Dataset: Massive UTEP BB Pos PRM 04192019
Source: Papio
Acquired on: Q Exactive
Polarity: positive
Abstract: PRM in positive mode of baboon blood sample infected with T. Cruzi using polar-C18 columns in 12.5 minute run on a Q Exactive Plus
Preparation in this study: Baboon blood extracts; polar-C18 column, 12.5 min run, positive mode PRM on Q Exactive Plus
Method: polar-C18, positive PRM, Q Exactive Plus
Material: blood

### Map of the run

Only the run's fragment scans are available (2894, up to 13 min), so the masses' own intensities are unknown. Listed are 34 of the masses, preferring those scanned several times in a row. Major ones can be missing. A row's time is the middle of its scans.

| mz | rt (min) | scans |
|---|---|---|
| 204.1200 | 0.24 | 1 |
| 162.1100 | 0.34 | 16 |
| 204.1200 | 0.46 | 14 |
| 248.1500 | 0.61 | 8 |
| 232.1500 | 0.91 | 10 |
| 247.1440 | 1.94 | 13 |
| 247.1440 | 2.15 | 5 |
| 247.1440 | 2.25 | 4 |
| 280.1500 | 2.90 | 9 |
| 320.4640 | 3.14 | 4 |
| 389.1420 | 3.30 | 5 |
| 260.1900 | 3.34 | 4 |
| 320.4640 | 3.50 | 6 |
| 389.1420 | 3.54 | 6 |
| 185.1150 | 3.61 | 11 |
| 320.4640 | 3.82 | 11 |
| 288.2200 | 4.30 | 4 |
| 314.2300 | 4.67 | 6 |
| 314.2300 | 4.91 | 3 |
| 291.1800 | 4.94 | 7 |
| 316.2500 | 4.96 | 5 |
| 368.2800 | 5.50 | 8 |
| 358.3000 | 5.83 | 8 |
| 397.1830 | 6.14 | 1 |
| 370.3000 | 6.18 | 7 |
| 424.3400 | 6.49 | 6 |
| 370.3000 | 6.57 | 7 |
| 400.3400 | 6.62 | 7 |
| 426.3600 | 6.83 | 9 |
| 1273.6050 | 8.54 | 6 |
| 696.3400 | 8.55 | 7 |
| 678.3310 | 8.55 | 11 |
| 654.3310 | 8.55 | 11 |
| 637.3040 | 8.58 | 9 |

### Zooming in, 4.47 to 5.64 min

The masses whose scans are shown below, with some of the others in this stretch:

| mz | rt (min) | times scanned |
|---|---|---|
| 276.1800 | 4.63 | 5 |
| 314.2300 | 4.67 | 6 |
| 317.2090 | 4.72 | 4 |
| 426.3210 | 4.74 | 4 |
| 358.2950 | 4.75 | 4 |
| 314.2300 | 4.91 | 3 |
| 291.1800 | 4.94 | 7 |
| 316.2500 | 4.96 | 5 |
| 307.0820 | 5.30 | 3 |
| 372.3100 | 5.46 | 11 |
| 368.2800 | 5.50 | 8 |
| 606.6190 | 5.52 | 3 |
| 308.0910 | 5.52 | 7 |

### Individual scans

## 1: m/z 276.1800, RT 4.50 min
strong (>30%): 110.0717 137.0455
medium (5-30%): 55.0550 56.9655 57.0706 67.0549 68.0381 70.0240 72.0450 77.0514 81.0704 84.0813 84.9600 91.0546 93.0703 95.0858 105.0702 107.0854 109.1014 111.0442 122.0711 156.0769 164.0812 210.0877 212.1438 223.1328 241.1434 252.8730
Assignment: Neutral losses: H2O + NH3 to 241.1434. Best ion formula, uncertain: C13H26NO5+. This spectrum alone may not be enough to confirm it.

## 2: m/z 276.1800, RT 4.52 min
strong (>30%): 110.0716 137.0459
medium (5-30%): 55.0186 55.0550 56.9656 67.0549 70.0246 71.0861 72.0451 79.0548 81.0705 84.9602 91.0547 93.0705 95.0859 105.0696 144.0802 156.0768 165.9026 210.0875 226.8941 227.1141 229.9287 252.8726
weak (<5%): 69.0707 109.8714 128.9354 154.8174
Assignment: Low-mass fragments fit 91.0547 C7H7+, 81.0705 C6H9+, 79.0548 C6H7+, 72.0451 C3H6NO+, 67.0549 C5H7+.

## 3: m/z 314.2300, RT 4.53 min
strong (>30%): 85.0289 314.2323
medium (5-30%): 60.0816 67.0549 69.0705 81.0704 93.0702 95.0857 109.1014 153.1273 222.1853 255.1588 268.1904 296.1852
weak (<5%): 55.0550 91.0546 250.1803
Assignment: Neutral losses: C2H6O to 268.1904. Fragments: 268.1904 C15H26NO3+, 85.0289 C4H5O2+, 69.0705 C5H9+. Best ion formula, uncertain: C17H32NO4+.

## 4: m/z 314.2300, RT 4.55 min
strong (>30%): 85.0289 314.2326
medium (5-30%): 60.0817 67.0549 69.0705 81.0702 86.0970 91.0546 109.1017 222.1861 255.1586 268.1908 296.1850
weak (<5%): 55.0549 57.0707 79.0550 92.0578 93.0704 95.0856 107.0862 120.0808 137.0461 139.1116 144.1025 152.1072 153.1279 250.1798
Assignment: Neutral losses: C2H6O to 268.1908. Assigned ions: 268.1908 C15H26NO3+, 222.1861 C14H24NO+, 85.0289 C4H5O2+, 69.0705 C5H9+. Best ion formula, uncertain: C17H32NO4+.

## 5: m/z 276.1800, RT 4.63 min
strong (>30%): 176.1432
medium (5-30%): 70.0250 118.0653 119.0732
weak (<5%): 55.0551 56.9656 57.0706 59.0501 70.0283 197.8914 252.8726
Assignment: Best ion formula, uncertain: C13H26NO5+. This scan alone may not settle the call.

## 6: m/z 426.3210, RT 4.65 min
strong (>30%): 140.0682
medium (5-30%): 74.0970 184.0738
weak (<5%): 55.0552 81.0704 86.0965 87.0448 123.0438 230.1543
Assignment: Best ion formula, uncertain: C24H44NO5+. This scan alone may not settle the call. Some main peaks are unassigned, so the spectrum may be mixed.

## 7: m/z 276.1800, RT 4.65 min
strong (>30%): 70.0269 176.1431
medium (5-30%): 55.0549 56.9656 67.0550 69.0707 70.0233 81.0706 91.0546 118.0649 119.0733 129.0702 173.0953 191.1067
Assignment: Best ion formula, uncertain: C13H26NO5+. This scan alone may not settle the call.

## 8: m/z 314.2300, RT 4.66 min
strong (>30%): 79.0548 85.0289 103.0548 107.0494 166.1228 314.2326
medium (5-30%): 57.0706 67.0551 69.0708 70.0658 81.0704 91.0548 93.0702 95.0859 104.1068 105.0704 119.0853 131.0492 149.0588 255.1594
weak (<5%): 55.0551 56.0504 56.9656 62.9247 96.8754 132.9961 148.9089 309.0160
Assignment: Best ion formula, uncertain: C17H32NO4+. This scan alone may not settle the call.

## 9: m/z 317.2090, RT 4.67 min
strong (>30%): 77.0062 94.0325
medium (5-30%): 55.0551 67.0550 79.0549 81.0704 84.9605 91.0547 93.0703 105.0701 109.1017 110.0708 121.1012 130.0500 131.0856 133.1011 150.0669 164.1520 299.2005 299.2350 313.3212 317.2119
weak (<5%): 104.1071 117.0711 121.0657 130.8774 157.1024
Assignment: Best ion formula, uncertain: C20H29O3+. This scan alone may not settle the call. Some main peaks are unassigned, so the spectrum may be mixed.

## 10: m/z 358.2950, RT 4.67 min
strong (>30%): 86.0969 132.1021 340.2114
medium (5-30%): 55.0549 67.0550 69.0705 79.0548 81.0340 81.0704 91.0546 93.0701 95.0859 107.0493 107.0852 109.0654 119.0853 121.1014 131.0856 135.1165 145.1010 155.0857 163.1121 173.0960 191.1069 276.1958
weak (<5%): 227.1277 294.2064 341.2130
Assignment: Best ion formula, uncertain: C20H40NO4+. This scan alone may not settle the call.

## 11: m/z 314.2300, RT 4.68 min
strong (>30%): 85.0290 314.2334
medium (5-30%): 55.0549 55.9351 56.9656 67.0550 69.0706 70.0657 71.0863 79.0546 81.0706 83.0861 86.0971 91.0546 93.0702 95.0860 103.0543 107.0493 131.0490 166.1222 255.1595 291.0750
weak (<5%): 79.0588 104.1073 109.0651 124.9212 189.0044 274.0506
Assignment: Best ion formula, uncertain: C17H32NO4+. This scan alone may not settle the call.

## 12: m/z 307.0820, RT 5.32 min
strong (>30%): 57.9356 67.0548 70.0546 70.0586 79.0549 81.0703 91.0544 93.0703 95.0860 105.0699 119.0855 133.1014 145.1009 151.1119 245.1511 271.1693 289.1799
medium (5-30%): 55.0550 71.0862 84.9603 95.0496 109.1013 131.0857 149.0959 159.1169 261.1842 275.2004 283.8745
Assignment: Best ion formula, uncertain: C15H15O7+. This spectrum alone may not be enough to confirm it.

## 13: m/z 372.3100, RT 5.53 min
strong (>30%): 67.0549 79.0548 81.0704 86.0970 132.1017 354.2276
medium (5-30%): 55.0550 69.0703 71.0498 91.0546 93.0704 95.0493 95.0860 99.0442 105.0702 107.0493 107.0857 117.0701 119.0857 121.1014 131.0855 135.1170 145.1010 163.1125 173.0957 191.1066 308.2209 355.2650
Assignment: Best ion formula, uncertain: C21H42NO4+. This scan alone may not settle the call.

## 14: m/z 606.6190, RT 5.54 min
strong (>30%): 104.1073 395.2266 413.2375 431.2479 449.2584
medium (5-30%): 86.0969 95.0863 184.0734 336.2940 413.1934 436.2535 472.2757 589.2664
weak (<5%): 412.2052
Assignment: Low-mass fragments fit 104.1073 C5H14NO+, 95.0863 C7H11+, 86.0969 C5H12N+. Often a marker: 104.1073 (choline); isomers are possible.

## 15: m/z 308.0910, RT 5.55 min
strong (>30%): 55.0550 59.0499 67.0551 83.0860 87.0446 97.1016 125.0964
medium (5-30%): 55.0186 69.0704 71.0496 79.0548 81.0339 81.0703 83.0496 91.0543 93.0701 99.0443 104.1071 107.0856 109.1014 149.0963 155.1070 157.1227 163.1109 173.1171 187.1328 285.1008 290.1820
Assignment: Formula candidates: C18H14NO4+, score 0.55; C10H18N3O6S+, score 0.16. Under C18H14NO4+: fragments: 87.0446 C4H7O2+, 79.0548 C6H7+, 67.0551 C5H7+, 55.0550 C4H7+.

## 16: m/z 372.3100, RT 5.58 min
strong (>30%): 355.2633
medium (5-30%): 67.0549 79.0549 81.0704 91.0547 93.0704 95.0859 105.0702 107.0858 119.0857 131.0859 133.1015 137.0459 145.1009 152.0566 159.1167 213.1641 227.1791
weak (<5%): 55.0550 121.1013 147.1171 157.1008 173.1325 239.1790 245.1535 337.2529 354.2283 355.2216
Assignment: Best ion formula, uncertain: C21H42NO4+. This scan alone may not settle the call.

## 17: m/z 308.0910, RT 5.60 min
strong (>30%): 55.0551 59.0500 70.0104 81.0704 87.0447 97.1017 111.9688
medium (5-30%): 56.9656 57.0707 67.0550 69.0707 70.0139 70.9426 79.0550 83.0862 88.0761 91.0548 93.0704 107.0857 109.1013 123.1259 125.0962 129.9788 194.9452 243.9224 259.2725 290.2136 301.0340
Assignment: Low-mass fragments fit 97.1017 C7H13+, 87.0447 C4H7O2+, 81.0704 C6H9+, 59.0500 C3H7O+, 55.0551 C4H7+.

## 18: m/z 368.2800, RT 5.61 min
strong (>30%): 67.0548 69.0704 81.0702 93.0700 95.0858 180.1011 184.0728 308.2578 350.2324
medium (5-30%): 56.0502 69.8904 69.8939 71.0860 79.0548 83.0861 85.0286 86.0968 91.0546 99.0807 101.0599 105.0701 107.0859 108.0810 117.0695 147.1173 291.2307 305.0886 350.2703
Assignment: Neutral losses: H2O to 350.2703, C2H4O2 to 308.2578. Formula candidates: C21H38NO4+, score 0.89. The first would be C21H37NO4 as [M+H]+. Under C21H38NO4+: fragment formulas: 308.2578 C19H34NO2+, 180.1011 C10H14NO2+, 81.0702 C6H9+.

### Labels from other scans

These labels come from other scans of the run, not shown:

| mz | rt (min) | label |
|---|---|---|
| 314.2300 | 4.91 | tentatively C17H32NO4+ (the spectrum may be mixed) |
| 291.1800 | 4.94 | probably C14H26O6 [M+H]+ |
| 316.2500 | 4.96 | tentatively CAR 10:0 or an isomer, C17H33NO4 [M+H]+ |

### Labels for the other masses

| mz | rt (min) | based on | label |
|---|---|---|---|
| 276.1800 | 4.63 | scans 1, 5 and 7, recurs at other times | tentatively C13H26NO5+ (perhaps background, or a peak's tail) |
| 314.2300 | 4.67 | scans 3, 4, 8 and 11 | tentatively C17H32NO4+ |
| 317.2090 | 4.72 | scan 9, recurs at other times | tentatively C20H29O3+ (the spectrum may be mixed) (perhaps background, or a peak's tail) |
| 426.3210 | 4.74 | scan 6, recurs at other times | tentatively C24H44NO5+ (the spectrum may be mixed) (perhaps background, or a peak's tail) |
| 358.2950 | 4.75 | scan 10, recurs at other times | tentatively C20H40NO4+ (perhaps background, or a peak's tail) |
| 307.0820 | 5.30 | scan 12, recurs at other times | tentatively C15H15O7+ (perhaps background, or a peak's tail) |
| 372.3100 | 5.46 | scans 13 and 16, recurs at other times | tentatively C21H42NO4+ (perhaps background, or a peak's tail) |
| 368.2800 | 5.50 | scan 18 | unlabelled |
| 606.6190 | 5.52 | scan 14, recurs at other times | unlabelled (perhaps background, or a peak's tail) |
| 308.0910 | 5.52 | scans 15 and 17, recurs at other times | unlabelled (perhaps background, or a peak's tail) |